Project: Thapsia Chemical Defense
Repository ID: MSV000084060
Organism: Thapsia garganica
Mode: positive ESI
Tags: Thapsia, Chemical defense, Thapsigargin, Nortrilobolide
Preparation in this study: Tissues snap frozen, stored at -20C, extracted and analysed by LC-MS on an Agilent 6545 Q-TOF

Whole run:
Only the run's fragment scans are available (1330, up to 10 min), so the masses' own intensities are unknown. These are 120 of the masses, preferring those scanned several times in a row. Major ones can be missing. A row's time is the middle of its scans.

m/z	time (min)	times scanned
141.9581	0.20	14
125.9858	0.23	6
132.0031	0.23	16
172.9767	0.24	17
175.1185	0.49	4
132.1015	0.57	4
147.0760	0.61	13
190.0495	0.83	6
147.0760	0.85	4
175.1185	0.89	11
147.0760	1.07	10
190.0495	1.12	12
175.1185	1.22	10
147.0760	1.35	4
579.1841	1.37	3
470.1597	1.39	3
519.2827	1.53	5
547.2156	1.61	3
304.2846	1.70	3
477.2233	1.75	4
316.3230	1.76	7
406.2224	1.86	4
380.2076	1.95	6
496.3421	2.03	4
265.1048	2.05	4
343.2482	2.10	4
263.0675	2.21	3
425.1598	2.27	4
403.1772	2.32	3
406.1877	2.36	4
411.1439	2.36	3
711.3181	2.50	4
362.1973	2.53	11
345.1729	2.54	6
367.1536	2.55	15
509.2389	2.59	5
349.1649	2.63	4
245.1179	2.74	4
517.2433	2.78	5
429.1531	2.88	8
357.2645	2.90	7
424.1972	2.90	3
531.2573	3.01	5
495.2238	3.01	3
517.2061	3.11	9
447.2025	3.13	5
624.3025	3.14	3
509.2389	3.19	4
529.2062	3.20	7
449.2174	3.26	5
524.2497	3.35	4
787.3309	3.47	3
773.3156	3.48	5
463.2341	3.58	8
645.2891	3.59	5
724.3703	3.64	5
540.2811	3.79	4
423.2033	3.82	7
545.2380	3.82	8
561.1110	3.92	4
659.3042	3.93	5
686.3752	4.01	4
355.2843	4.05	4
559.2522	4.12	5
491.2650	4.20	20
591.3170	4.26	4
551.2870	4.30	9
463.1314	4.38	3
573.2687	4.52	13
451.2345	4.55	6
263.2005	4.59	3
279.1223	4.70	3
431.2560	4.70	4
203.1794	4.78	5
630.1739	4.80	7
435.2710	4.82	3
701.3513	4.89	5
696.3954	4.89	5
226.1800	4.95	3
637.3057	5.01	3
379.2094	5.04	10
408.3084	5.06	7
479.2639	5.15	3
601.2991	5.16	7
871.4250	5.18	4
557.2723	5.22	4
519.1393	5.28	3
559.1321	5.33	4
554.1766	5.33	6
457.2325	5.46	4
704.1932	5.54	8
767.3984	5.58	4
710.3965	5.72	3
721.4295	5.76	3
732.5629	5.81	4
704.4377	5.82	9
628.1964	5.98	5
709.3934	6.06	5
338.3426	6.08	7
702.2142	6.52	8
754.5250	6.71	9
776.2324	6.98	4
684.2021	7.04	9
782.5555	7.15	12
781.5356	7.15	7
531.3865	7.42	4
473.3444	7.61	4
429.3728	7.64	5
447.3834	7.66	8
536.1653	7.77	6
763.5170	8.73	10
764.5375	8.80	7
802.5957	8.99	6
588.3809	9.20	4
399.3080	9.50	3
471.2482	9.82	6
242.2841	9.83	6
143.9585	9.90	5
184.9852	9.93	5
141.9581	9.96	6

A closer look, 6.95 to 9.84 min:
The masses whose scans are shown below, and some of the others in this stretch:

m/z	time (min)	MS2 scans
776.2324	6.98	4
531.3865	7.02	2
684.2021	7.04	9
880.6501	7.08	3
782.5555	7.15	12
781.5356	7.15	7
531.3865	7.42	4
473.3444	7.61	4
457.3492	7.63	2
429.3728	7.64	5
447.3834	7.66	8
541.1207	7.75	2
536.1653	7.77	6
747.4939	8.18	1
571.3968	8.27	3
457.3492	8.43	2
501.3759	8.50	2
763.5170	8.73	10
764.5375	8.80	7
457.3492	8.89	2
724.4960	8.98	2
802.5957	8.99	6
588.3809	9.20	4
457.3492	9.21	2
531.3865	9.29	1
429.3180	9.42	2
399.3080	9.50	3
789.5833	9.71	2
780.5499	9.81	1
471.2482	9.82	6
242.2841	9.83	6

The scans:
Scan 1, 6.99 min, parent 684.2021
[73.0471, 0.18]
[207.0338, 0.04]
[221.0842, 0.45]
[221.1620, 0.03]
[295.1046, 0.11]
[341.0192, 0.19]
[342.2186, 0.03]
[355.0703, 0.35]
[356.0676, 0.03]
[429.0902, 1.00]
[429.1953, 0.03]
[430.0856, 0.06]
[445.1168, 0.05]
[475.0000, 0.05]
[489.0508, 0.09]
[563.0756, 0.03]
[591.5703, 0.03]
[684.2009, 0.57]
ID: Likely siloxane background ion. Confidence 0.95.

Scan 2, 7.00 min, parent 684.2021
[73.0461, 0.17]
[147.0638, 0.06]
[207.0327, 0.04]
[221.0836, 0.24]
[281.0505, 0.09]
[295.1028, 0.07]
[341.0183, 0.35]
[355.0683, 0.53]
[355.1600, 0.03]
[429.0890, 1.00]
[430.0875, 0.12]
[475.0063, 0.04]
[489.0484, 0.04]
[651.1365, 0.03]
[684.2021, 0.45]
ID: Likely siloxane background ion. Confidence 0.95.

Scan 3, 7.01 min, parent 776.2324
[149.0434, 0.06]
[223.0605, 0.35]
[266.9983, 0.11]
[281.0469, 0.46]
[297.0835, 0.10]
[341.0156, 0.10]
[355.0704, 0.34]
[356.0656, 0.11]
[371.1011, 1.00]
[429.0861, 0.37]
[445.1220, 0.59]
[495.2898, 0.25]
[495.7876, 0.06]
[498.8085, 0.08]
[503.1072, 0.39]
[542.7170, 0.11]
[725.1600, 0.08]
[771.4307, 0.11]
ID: Likely siloxane background ion. Confidence 0.95.

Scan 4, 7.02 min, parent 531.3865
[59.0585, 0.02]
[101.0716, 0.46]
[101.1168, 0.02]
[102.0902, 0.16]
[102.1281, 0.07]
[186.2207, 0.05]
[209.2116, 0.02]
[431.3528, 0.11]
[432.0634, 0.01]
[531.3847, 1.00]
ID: Best ion formula, uncertain: C27H56NaO8+. Another ion of the same compound would help confirm this.

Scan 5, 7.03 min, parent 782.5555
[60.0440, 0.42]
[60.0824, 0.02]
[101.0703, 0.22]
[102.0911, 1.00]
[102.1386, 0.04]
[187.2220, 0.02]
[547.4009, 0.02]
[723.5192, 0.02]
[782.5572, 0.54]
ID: Small ions: 101.0703 C4H9N2O+, 60.0440 C2H6NO+. No confident formula. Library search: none.

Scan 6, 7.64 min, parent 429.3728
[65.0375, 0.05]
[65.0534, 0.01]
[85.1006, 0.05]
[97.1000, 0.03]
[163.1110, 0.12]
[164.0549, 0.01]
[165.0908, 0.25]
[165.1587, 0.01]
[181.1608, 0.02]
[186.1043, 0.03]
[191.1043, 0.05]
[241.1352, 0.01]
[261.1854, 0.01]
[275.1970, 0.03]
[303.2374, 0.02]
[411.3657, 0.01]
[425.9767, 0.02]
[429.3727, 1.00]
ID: The ion is C29H49O2+. Confidence 0.95.
Annotated peaks: m/z 65.0375 C5H5+ | m/z 85.1006 C6H13+ | m/z 97.1000 C7H13+ | m/z 163.1110 C11H15O+ | m/z 165.0908 C10H13O2+ | m/z 186.1043 C13H14O+• | m/z 261.1854 C17H25O2+ | m/z 429.3727 C29H49O2+ (precursor)

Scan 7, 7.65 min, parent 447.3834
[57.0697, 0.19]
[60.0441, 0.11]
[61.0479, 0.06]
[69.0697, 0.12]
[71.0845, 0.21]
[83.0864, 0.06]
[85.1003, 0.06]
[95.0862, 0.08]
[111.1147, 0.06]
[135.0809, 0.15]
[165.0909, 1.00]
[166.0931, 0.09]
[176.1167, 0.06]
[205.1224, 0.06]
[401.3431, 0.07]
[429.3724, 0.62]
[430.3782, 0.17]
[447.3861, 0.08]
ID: The ion is C29H51O3+. Confidence 1.00. Likely class: Prenol lipids.
Annotated peaks: m/z 57.0697 C4H9+ | m/z 69.0697 C5H9+ | m/z 71.0845 C5H11+ | m/z 85.1003 C6H13+ | m/z 95.0862 C7H11+ | m/z 135.0809 C9H11O+ | m/z 165.0909 C10H13O2+ | m/z 205.1224 C13H17O2+ | m/z 401.3431 C27H45O2+ loss of C2H6O | m/z 429.3724 C29H49O2+ loss of H2O | m/z 447.3861 C29H51O3+ (precursor)

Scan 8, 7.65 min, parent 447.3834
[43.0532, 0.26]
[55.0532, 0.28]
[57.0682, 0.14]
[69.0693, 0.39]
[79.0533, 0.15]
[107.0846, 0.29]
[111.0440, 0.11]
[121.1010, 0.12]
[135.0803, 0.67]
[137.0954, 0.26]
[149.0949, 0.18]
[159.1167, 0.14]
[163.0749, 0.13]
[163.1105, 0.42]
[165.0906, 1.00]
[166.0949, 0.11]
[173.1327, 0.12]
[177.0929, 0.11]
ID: Ion C29H51O3+, likely [M+H]+ of C29H50O3; structure open. Confidence 1.00. Likely class: Prenol lipids.
Candidates for C29H50O3 [M+H]+, with the chance of each: Tocopherylquinone, CC1=C(C)C(=O)C(CCC(C)(O)CCCC(C)CCCC(C)CCCC(C)C)=C(C)C1=O: 50% | CC1=C(C)C2(O)OC(C)(CCCC(C)CCCC(C)CCCC(C)C)CCC2=C(C)C1=O: 6% | CCCCCCCCCCCCCCCCC(C)(O)CCC1=C(C)C(=O)C(C)=C(C)C1=O: 3% | 13-hydroxy-alpha-tocopherol, Cc1c(C)c2c(c(C)c1O)CCC(C)(CCCC(C)CCCC(C)CCCC(C)CO)O2: 3% | other: 38%
Annotated peaks: m/z 43.0532 C3H7+ | m/z 55.0532 C4H7+ | m/z 69.0693 C5H9+ | m/z 79.0533 C6H7+ | m/z 107.0846 C8H11+ | m/z 111.0440 C6H7O2+ | m/z 121.1010 C9H13+ | m/z 135.0803 C9H11O+ | m/z 137.0954 C9H13O+ | m/z 149.0949 C10H13O+ | m/z 159.1167 C12H15+ | m/z 163.0749 C10H11O2+ | m/z 163.1105 C11H15O+ | m/z 165.0906 C10H13O2+ | m/z 173.1327 C13H17+

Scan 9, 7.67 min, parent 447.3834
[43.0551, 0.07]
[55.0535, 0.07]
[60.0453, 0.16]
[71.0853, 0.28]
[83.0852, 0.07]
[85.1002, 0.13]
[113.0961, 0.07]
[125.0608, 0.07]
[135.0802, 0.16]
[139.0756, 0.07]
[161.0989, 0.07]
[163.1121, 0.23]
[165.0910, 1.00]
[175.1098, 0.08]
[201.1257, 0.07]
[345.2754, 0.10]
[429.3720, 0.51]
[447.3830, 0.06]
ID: The ion is C29H51O3+. Confidence 1.00.
Annotated peaks: m/z 43.0551 C3H7+ | m/z 55.0535 C4H7+ | m/z 71.0853 C5H11+ | m/z 83.0852 C6H11+ | m/z 85.1002 C6H13+ | m/z 113.0961 C7H13O+ | m/z 135.0802 C9H11O+ | m/z 139.0756 C8H11O2+ | m/z 163.1121 C11H15O+ | m/z 165.0910 C10H13O2+ | m/z 201.1257 C14H17O+ | m/z 429.3720 C29H49O2+ loss of H2O | m/z 447.3830 C29H51O3+ (precursor)

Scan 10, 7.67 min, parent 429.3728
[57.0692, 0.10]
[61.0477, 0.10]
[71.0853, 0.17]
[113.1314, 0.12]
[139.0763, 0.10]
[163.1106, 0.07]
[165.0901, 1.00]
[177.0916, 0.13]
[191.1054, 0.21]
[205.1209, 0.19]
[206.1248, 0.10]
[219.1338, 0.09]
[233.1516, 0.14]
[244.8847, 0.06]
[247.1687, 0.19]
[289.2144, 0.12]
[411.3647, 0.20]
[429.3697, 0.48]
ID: The ion is C29H49O2+. Confidence 0.98.
Annotated peaks: m/z 57.0692 C4H9+ | m/z 71.0853 C5H11+ | m/z 113.1314 C8H17+ | m/z 163.1106 C11H15O+ | m/z 165.0901 C10H13O2+ | m/z 177.0916 C11H13O2+ | m/z 191.1054 C12H15O2+ | m/z 205.1209 C13H17O2+ | m/z 233.1516 C15H21O2+ | m/z 247.1687 C16H23O2+ | m/z 289.2144 C19H29O2+ | m/z 429.3697 C29H49O2+ (precursor)

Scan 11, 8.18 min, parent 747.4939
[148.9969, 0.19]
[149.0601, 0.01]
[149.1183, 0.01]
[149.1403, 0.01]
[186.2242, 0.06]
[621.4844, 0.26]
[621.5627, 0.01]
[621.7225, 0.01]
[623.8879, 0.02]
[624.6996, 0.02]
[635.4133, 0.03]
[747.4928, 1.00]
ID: [M+Na]+ of C41H73O8P; a weak lead is CCCCCC=CCC=CCC=CCC=CCCCC(=O)OC(COC(=O)CCCCCCCCCCCCCCC)COP(=O)(O)OCC or something close to it. Confidence 0.51.
Candidates for C41H73O8P [M+Na]+, with the chance of each: CCCCCC=CCC=CCC=CCC=CCCCC(=O)OC(COC(=O)CCCCCCCCCCCCCCC)COP(=O)(O)OCC: 27% | CCC=CCC=CCC=CCC=CCCC(=O)OC(COC(=O)CCCCCCCCCCCCCCCCCCC)COP(=O)(O)OCC: 19% | other: 54%
Annotated peaks: m/z 148.9969 C2H7NaO4P+ | m/z 747.4928 C41H73NaO8P+ (precursor)

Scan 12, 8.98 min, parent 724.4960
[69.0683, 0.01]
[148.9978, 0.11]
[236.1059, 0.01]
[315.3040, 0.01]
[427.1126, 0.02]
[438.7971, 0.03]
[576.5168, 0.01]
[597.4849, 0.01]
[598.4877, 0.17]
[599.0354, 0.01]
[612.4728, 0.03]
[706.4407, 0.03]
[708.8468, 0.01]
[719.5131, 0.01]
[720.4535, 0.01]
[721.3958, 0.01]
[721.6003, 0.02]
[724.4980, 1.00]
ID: Best ion formula, uncertain: C39H73NaO8P+. What was isolated is the M+1 isotope of that ion.

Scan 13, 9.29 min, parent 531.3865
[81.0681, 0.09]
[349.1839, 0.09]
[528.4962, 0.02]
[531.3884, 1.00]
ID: Ion C27H56NaO8+, likely [M+Na]+ of C27H56O8; structure open. Confidence 0.91. Likely class: Organooxygen compounds. Another ion of the same compound would help confirm this.
Annotated peaks: m/z 349.1839 C14H30NaO8+ | m/z 531.3884 C27H56NaO8+ (precursor)

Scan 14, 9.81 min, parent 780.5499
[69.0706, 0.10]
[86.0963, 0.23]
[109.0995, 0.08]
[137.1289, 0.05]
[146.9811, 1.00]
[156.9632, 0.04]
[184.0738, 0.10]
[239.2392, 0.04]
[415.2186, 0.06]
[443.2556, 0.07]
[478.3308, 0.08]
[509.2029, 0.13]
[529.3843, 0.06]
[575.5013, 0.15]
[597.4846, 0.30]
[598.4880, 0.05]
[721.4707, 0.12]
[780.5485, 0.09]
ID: Ion C42H80NNaO8P+, likely [M+Na]+ of C42H80NO8P; structure open. Confidence 0.94.
Annotated peaks: m/z 69.0706 C5H9+ | m/z 86.0963 C5H12N+ | m/z 146.9811 C2H5NaO4P+ | m/z 443.2556 C23H40O6P+ | m/z 478.3308 C24H49NO6P+ | m/z 780.5485 C42H80NNaO8P+ (precursor)

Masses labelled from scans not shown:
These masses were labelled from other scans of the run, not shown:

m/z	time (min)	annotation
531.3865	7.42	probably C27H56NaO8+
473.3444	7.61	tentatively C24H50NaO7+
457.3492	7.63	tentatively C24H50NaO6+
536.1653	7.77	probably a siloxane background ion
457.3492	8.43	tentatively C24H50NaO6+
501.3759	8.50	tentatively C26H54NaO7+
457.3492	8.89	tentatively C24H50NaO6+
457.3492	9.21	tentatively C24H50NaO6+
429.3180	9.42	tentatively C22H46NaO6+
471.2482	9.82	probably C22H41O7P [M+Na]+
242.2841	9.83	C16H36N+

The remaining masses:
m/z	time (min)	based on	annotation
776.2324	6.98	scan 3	probably a siloxane background ion
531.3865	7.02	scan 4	tentatively C27H56NaO8+
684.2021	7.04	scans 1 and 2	probably a siloxane background ion
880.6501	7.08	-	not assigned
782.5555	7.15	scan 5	not assigned
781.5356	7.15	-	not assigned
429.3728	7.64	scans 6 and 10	C29H49O2+
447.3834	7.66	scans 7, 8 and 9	probably C29H50O3 [M+H]+
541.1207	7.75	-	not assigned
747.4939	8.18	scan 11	tentatively CCCCCC=CCC=CCC=CCC=CCCCC(=O)OC(COC(=O)CCCCCCCCCCCCCCC)COP(=O)(O)OCC or an isomer, C41H73O8P [M+Na]+
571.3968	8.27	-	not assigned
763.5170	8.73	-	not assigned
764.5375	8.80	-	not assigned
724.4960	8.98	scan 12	perhaps an isotope peak of C39H73NaO8P+
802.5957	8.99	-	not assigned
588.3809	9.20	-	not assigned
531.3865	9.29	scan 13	probably C27H56O8 [M+Na]+
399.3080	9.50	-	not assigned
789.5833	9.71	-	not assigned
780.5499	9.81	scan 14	probably C42H80NO8P [M+Na]+